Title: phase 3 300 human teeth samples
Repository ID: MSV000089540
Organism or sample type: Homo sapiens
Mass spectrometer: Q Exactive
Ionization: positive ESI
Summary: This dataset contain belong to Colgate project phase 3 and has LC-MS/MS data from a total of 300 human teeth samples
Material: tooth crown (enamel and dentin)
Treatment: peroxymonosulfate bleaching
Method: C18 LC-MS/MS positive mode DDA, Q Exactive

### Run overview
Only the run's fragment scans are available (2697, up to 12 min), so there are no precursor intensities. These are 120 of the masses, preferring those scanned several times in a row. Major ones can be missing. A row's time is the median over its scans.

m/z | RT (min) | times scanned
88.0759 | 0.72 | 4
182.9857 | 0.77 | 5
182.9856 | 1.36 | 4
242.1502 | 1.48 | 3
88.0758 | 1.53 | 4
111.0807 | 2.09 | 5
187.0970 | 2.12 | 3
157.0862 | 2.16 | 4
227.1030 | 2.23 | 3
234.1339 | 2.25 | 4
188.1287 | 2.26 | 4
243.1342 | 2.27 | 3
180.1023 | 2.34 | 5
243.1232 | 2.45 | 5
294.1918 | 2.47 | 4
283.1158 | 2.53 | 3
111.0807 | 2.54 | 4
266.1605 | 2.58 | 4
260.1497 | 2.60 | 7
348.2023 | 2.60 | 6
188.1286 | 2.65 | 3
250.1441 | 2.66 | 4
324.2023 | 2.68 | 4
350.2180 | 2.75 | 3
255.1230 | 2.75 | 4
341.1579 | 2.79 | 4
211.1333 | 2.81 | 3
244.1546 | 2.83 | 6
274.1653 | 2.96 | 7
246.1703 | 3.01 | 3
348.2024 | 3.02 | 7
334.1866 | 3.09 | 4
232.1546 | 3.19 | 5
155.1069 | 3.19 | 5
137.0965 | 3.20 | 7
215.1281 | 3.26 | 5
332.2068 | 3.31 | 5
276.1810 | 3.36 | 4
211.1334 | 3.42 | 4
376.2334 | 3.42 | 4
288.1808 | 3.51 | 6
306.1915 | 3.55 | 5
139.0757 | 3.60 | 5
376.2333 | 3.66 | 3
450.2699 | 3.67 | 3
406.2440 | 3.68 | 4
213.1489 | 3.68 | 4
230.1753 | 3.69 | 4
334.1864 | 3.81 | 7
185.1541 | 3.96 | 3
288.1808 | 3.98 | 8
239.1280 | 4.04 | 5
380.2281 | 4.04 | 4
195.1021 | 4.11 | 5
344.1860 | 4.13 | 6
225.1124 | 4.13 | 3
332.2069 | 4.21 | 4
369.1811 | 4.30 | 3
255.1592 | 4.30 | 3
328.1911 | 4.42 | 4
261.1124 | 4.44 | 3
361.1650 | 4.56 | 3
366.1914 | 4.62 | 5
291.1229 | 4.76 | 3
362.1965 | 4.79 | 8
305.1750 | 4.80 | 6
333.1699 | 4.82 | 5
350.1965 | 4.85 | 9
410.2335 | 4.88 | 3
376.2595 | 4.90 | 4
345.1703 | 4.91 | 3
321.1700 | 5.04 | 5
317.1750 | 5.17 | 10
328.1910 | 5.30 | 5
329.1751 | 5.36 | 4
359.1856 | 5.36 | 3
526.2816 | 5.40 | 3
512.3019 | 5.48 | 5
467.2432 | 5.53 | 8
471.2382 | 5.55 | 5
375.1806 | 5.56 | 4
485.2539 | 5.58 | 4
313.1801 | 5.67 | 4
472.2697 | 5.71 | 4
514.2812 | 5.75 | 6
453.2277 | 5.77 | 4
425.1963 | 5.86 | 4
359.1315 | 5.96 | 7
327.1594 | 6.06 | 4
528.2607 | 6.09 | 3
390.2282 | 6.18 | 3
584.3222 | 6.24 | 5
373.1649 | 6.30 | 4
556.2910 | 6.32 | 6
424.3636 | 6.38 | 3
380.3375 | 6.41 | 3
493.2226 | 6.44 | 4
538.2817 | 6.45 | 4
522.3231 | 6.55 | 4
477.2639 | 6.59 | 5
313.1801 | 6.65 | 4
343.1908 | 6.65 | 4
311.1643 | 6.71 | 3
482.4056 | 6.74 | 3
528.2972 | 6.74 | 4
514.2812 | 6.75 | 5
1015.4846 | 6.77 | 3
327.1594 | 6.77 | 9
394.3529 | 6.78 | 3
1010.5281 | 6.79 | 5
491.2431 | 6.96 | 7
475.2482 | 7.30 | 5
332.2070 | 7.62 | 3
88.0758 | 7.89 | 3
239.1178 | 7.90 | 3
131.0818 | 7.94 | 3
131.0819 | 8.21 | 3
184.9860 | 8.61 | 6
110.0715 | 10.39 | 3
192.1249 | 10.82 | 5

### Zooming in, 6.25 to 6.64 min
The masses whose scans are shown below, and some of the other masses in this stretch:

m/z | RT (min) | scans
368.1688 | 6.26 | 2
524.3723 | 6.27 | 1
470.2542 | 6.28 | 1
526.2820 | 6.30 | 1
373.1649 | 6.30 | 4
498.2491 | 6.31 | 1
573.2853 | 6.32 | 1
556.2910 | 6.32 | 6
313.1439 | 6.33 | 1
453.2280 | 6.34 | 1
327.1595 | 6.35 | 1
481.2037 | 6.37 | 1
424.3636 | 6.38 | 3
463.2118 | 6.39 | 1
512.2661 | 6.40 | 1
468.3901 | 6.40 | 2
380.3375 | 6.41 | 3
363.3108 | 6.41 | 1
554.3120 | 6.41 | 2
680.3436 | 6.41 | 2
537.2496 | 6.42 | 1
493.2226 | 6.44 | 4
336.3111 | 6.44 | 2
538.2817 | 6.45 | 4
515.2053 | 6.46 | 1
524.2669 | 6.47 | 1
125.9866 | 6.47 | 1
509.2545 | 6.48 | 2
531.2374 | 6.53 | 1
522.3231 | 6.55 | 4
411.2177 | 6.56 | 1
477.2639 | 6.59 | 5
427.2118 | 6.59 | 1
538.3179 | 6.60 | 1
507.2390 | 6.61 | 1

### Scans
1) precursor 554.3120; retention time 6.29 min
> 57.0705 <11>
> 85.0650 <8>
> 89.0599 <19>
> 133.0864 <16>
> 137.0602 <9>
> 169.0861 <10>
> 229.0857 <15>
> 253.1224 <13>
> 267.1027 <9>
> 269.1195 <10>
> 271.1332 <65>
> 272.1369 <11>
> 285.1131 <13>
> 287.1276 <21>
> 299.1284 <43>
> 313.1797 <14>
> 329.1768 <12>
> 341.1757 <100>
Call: Ion formula probably C32H44NO7+.
Assigned peaks:
- 57.0705: C4H9+
- 85.0650: C5H9O+
- 137.0602: C8H9O2+
- 169.0861: C9H13O3+
- 229.0857: C14H13O3+
- 253.1224: C17H17O2+
- 267.1027: C17H15O3+
- 269.1195: C20H15N+•
- 271.1332: C17H19O3+
- 285.1131: C17H17O4+
- 287.1276: C17H19O4+
- 299.1284: C18H19O4+
- 313.1797: C20H25O3+
- 329.1768: C20H25O4+
- 341.1757: C21H25O4+

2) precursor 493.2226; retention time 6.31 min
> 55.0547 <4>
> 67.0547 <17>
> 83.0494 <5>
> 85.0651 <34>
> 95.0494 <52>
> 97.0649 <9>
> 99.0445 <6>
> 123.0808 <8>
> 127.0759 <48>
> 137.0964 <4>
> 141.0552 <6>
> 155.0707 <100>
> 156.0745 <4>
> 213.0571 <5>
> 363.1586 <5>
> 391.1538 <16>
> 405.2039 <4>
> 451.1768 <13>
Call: Mass differences fit C3H6 to 451.1768. Tentative formulas, best first: C29H33O7+, score 0.83. If C29H33O7+: peaks explained: 451.1768 C26H27O7+, 391.1538 C24H23O5+, 363.1586 C23H23O4+, 155.0707 C8H11O3+, 141.0552 C7H9O3+, 127.0759 C7H11O2+, 99.0445 C5H7O2+, 97.0649 C6H9O+, 95.0494 C6H7O+, 85.0651 C5H9O+, 83.0494 C5H7O+, 67.0547 C5H7+, 55.0547 C4H7+. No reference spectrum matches.

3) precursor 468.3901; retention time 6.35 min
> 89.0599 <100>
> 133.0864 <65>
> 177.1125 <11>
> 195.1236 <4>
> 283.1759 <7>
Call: Ion C24H54NO7+, likely [M+NH4]+ of C24H50O7; structure open. Likely class: Organooxygen compounds.
Chance of each structure for C24H50O7 [M+NH4]+:
- Hexaethylene glycol monododecyl ether, CCCCCCCCCCCCOCCOCCOCCOCCOCCOCCO: 0.15
- CCCCCCCCCCC(C)OCCOCCOCCOCCOCCOCCO (in silico): 0.05
- CCCCCCCC(CCCC)OCCOCCOCCOCCOCCOCCO: 0.04
- something else: 0.76
Assigned peaks:
- 283.1759: C12H27O7+

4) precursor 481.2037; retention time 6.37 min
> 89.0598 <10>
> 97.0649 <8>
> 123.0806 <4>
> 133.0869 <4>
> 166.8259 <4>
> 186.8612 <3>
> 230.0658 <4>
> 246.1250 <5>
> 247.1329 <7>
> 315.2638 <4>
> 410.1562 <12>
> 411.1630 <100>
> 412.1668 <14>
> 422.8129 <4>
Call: Low-mass fragments fit 97.0649 C6H9O+, 89.0598 C4H9O2+. No confident formula. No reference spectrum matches.

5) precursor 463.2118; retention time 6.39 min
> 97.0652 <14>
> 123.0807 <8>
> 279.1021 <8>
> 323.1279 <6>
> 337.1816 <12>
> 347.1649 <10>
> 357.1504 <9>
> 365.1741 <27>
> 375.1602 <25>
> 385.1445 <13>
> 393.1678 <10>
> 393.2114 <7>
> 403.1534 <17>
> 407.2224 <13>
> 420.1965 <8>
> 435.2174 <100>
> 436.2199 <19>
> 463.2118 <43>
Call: Mass differences fit CO to 435.2174. Tentative formulas, best first: C28H31O6+, score 0.70. If C28H31O6+: fragment formulas: 435.2174 C27H31O5+, 407.2224 C26H31O4+, 403.1534 C25H23O5+, 385.1445 C25H21O4+, 375.1602 C24H23O4+, 365.1741 C23H25O4+, 357.1504 C24H21O3+, 347.1649 C23H23O3+, 337.1816 C22H25O3+, 323.1279 C20H19O4+, 279.1021 C18H15O3+, 97.0652 C6H9O+. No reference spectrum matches.

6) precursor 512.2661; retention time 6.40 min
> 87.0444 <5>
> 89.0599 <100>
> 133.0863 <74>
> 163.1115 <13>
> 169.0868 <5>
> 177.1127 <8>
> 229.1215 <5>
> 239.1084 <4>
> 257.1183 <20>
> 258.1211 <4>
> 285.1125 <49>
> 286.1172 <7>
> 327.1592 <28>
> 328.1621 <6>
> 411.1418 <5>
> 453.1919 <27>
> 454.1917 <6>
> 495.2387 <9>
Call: Mass differences fit C3H9N to 453.1919. Low-mass fragments fit 133.0863 C6H13O3+, 89.0599 C4H9O2+. Often a marker: 133.0863 (polyethylene glycol unit), 89.0599 (polyethylene glycol unit); isomers are possible. No confident formula. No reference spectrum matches.

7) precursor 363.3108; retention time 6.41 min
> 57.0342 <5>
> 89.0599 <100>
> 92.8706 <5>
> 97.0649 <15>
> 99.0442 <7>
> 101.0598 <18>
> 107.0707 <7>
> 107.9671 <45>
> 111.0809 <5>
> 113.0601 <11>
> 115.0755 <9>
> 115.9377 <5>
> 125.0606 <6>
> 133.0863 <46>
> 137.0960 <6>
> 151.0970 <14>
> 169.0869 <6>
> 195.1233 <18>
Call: Tentatively 3,6,9,12-Tetraoxatetracosan-1-ol, CCCCCCCCCCCCOCCOCCOCCOCCO or a related isomer (C20H42O5, [M+H]+). Likely class: Organooxygen compounds.
Assigned peaks:
- 57.0342: C3H5O+
- 97.0649: C6H9O+
- 99.0442: C5H7O2+
- 101.0598: C5H9O2+
- 107.0707: C4H11O3+
- 111.0809: C7H11O+
- 113.0601: C6H9O2+
- 115.0755: C6H11O2+
- 125.0606: C7H9O2+
- 137.0960: C9H13O+
- 151.0970: C6H15O4+
- 195.1233: C8H19O5+

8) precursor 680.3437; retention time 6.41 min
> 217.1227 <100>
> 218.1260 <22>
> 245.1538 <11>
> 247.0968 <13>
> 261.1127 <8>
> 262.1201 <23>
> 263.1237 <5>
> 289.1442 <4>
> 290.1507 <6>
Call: Ion formula probably C38H50NO10+. This scan alone may not settle the call.
Assigned peaks:
- 217.1227: C14H17O2+
- 245.1538: C16H21O2+
- 247.0968: C14H15O4+
- 261.1127: C15H17O4+
- 262.1201: C15H18O4+•

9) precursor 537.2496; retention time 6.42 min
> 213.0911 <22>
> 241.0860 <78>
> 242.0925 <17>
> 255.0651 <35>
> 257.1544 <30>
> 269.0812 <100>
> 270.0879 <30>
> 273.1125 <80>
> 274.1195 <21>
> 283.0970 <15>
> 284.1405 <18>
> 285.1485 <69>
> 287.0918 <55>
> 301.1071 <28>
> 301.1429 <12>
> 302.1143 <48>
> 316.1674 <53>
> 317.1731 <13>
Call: Ion formula probably C31H37O8+.
Assigned peaks:
- 213.0911: C14H13O2+
- 241.0860: C15H13O3+
- 255.0651: C15H11O4+
- 257.1544: C17H21O2+
- 269.0812: C16H13O4+
- 273.1125: C16H17O4+
- 274.1195: C16H18O4+•
- 283.0970: C17H15O4+
- 284.1405: C18H20O3+•
- 285.1485: C18H21O3+
- 287.0918: C16H15O5+
- 301.1071: C17H17O5+
- 301.1429: C18H21O4+
- 302.1143: C17H18O5+•
- 316.1674: C19H24O4+•

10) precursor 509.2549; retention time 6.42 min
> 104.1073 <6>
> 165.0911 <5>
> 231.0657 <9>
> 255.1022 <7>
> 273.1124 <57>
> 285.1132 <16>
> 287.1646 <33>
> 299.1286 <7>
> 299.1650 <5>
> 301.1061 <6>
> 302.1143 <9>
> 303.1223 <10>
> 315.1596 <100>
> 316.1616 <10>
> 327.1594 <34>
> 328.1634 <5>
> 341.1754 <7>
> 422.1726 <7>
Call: Ion C30H37O7+, likely [M+H]+ of C30H36O7; structure open. This scan alone may not settle the call.
Assigned peaks:
- 165.0911: C10H13O2+
- 231.0657: C13H11O4+
- 255.1022: C16H15O3+
- 273.1124: C16H17O4+
- 285.1132: C17H17O4+
- 287.1646: C18H23O3+
- 299.1286: C18H19O4+
- 299.1650: C19H23O3+
- 303.1223: C17H19O5+
- 315.1596: C19H23O4+
- 327.1594: C20H23O4+
- 341.1754: C21H25O4+

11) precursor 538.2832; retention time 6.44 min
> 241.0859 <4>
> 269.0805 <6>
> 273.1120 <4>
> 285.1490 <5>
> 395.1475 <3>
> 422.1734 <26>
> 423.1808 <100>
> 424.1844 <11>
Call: Tentative formulas, best first: C31H40NO7+, score 0.12. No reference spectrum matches.

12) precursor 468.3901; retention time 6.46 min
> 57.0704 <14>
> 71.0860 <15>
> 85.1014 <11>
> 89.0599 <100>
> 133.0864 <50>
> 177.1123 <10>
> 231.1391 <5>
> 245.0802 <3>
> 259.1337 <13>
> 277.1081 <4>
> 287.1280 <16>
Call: Tentatively Hexaethylene glycol monododecyl ether, CCCCCCCCCCCCOCCOCCOCCOCCOCCOCCO or a related isomer (C24H50O7, [M+NH4]+). Likely class: Organooxygen compounds.
Assigned peaks:
- 57.0704: C4H9+
- 71.0860: C5H11+
- 85.1014: C6H13+

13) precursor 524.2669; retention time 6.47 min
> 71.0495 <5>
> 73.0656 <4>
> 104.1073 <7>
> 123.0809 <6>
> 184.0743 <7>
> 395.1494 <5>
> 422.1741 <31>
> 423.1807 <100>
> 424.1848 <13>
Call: Low-mass fragments fit 104.1073 C5H14NO+, 71.0495 C4H7O+. Tentative formulas, best first: C30H38NO7+, score 0.16. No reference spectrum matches.

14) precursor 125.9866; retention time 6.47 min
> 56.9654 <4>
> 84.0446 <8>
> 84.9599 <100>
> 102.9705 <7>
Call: Likely calcium adduct ion: CaC3H4NO2+.

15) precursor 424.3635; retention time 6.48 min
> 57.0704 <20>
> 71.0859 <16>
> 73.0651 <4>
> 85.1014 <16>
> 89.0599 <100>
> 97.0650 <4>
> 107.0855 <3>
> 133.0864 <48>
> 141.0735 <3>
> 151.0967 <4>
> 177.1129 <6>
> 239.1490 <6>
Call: Tentatively Laureth-5, CCCCCCCCCCCCOCCOCCOCCOCCOCCO or a related isomer (C22H46O6, [M+NH4]+). Likely class: Organooxygen compounds.
Assigned peaks:
- 57.0704: C4H9+
- 71.0859: C5H11+
- 73.0651: C4H9O+
- 85.1014: C6H13+
- 151.0967: C6H15O4+
- 239.1490: C10H23O6+

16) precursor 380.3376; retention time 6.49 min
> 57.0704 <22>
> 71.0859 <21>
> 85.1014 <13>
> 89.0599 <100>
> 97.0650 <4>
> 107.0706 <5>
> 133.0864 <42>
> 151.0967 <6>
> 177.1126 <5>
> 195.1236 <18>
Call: Elutes with scan 7, and the two masses fit one molecule, C20H42O5, as [M+H]+ there and [M+NH4]+ here. Likely 3,6,9,12-Tetraoxatetracosan-1-ol, CCCCCCCCCCCCOCCOCCOCCOCCO or a close isomer (C20H42O5, [M+NH4]+). Likely class: Organooxygen compounds.
Assigned peaks:
- 57.0704: C4H9+
- 71.0859: C5H11+
- 85.1014: C6H13+
- 97.0650: C6H9O+
- 107.0706: C4H11O3+
- 151.0967: C6H15O4+
- 195.1236: C8H19O5+

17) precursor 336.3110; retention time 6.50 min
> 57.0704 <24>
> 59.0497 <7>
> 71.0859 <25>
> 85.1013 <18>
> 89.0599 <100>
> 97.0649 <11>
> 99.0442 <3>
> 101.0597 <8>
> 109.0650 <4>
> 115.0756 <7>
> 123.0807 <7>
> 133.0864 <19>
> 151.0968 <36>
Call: Likely Triethylene Glycol Monododecyl Ether, CCCCCCCCCCCCOCCOCCOCCO or a close isomer (C18H38O4, [M+NH4]+). Likely class: Organooxygen compounds.
Assigned peaks:
- 57.0704: C4H9+
- 59.0497: C3H7O+
- 71.0859: C5H11+
- 85.1013: C6H13+
- 97.0649: C6H9O+
- 101.0597: C5H9O2+
- 115.0756: C6H11O2+
- 151.0968: C6H15O4+

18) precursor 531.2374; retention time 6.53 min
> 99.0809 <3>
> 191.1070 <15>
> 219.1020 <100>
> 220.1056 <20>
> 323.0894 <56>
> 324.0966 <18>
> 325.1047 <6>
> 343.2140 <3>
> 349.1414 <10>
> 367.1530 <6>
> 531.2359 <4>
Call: Elutes with scan 10, and together they fit one molecule, C30H36O7, as [M+H]+ there and [M+Na]+ here. The ion is then C30H36NaO7+.
Assigned peaks:
- 191.1070: C12H15O2+
- 219.1020: C13H15O3+
- 323.0894: C17H16NaO5+
- 324.0966: C17H17NaO5+•
- 325.1047: C17H18NaO5+
- 349.1414: C20H22NaO4+
- 367.1530: C20H24NaO5+
- 531.2359: precursor

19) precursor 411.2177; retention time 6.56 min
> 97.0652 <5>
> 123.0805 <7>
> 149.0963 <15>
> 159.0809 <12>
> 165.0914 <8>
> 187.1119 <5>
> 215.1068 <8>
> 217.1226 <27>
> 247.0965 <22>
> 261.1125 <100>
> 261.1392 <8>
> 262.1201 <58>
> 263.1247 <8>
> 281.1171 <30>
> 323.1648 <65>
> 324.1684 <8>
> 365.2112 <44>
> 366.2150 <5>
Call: Ion formula probably C25H31O5+.
Assigned peaks:
- 97.0652: C6H9O+
- 149.0963: C10H13O+
- 159.0809: C11H11O+
- 165.0914: C10H13O2+
- 187.1119: C13H15O+
- 215.1068: C14H15O2+
- 217.1226: C14H17O2+
- 247.0965: C14H15O4+
- 261.1125: C15H17O4+
- 262.1201: C15H18O4+•
- 281.1171: C18H17O3+
- 323.1648: C21H23O3+ (C4H8O2 lost)
- 365.2112: C24H29O3+ (CH2O2 lost)

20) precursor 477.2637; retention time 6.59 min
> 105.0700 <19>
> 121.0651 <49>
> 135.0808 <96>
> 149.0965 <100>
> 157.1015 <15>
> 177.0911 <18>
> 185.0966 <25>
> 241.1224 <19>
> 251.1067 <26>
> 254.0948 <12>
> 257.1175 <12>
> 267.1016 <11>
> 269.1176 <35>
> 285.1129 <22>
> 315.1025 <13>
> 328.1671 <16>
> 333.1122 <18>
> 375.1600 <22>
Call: Tentative formulas, best first: C30H37O5+, score 0.84; C22H41N2O7S+, score 0.14. If C30H37O5+: assigned ions: 375.1600 C24H23O4+, 333.1122 C21H17O4+, 285.1129 C17H17O4+, 269.1176 C17H17O3+, 267.1016 C17H15O3+, 257.1175 C16H17O3+, 251.1067 C17H15O2+, 241.1224 C16H17O2+, 185.0966 C13H13O+, 177.0911 C11H13O2+, 157.1015 C12H13+, 149.0965 C10H13O+, 135.0808 C9H11O+, 121.0651 C8H9O+, 105.0700 C8H9+. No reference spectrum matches.

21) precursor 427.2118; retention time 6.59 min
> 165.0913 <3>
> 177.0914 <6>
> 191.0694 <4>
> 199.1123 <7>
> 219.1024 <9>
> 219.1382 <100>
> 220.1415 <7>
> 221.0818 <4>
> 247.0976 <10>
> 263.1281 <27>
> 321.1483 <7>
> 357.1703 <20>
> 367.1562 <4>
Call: The ion is best explained as C25H31O6+.
Assigned peaks:
- 177.0914: C11H13O2+
- 199.1123: C14H15O+
- 219.1024: C13H15O3+
- 219.1382: C14H19O2+
- 247.0976: C14H15O4+
- 263.1281: C15H19O4+
- 321.1483: C21H21O3+
- 357.1703: C21H25O5+ (C4H6O lost)
- 367.1562: C22H23O5+ (C3H8O lost)

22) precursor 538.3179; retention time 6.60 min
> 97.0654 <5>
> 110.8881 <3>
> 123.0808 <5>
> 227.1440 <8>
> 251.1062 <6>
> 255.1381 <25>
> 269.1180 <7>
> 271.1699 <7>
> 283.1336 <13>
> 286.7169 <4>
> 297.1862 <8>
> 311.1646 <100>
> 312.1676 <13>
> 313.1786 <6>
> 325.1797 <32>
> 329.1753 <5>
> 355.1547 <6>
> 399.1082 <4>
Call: Tentative formulas, best first: C32H44NO6+, score 0.68. If C32H44NO6+: assigned ions: 355.1547 C21H23O5+, 329.1753 C20H25O4+, 325.1797 C21H25O3+, 311.1646 C20H23O3+, 297.1862 C20H25O2+, 283.1336 C18H19O3+, 271.1699 C18H23O2+, 269.1180 C17H17O3+, 255.1381 C17H19O2+, 251.1062 C17H15O2+, 227.1440 C16H19O+, 97.0654 C6H9O+. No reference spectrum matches.

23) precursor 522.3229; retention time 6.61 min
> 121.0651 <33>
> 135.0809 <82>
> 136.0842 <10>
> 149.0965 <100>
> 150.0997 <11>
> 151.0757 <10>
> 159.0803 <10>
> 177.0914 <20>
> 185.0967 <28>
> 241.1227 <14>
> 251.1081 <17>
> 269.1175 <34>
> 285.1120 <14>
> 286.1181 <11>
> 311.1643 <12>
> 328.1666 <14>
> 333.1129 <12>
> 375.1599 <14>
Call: Ion formula probably C32H44NO5+.
Assigned peaks:
- 121.0651: C8H9O+
- 135.0809: C9H11O+
- 149.0965: C10H13O+
- 151.0757: C9H11O2+
- 159.0803: C11H11O+
- 177.0914: C11H13O2+
- 185.0967: C13H13O+
- 241.1227: C16H17O2+
- 251.1081: C17H15O2+
- 269.1175: C17H17O3+
- 285.1120: C17H17O4+
- 311.1643: C20H23O3+
- 328.1666: C20H24O4+•

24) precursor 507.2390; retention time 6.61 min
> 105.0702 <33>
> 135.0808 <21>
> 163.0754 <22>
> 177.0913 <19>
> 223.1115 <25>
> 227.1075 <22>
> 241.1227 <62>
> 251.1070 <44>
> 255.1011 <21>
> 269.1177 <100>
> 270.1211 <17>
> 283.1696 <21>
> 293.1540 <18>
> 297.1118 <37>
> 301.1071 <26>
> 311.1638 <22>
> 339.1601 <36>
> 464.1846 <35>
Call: Ion C30H35O7+, likely [M+H]+ of C30H34O7; structure open.
Assigned peaks:
- 105.0702: C8H9+
- 135.0808: C9H11O+
- 163.0754: C10H11O2+
- 177.0913: C11H13O2+
- 223.1115: C16H15O+
- 227.1075: C15H15O2+
- 241.1227: C16H17O2+
- 251.1070: C17H15O2+
- 255.1011: C16H15O3+
- 269.1177: C17H17O3+
- 283.1696: C19H23O2+
- 293.1540: C20H21O2+
- 297.1118: C18H17O4+
- 301.1071: C17H17O5+
- 311.1638: C20H23O3+
- 339.1601: C21H23O4+
- 464.1846: C27H28O7+•

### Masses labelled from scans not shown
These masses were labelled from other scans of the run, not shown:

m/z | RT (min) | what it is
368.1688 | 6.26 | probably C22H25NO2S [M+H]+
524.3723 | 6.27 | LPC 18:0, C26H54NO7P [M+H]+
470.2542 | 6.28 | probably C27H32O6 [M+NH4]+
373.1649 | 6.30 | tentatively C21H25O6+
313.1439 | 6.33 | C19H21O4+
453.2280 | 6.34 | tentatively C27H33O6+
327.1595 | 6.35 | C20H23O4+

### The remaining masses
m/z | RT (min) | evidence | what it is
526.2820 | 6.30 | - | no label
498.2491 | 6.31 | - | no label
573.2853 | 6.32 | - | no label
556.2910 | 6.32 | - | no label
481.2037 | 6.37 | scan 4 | no label
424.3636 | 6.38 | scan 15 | tentatively Laureth-5 or an isomer, C22H46O6 [M+NH4]+, usually a lab contaminant
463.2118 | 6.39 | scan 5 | no label
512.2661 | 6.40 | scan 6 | no label
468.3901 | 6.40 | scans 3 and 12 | tentatively Hexaethylene glycol monododecyl ether or an isomer, C24H50O7 [M+NH4]+, usually a lab contaminant
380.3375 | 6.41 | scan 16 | likely 3,6,9,12-Tetraoxatetracosan-1-ol or an isomer, C20H42O5 [M+NH4]+, usually a lab contaminant
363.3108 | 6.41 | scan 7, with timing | probably [M+H]+ of the molecule that gives 380.3375 (likely 3,6,9,12-Tetraoxatetracosan-1-ol or an isomer), usually a lab contaminant
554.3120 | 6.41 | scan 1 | tentatively C32H44NO7+
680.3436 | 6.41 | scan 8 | tentatively C38H50NO10+
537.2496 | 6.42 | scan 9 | tentatively C31H37O8+
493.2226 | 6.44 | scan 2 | no label
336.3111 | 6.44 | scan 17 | likely Triethylene Glycol Monododecyl Ether or an isomer, C18H38O4 [M+NH4]+, usually a lab contaminant
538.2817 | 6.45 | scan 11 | no label
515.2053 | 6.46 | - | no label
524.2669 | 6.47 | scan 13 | no label
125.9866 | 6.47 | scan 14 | probably a calcium adduct ion
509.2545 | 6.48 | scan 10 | probably C30H36O7 [M+H]+
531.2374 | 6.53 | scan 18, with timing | probably [M+Na]+ of the molecule that gives 509.2545 (C30H36O7)
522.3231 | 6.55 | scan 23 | tentatively C32H44NO5+
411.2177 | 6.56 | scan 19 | tentatively C25H31O5+
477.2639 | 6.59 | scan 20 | no label
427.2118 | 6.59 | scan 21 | C25H31O6+
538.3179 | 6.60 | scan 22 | no label
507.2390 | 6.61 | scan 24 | probably C30H34O7 [M+H]+

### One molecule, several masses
- At 6.41 min, 2 masses probably come from one molecule, likely 3,6,9,12-Tetraoxatetracosan-1-ol or an isomer (C20H42O5), usually a lab contaminant: 380.3375 [M+NH4]+ and 363.3108 [M+H]+.
- At 6.48 min, 2 masses probably come from one molecule, C30H36O7: 509.2545 [M+H]+ and 531.2374 [M+Na]+.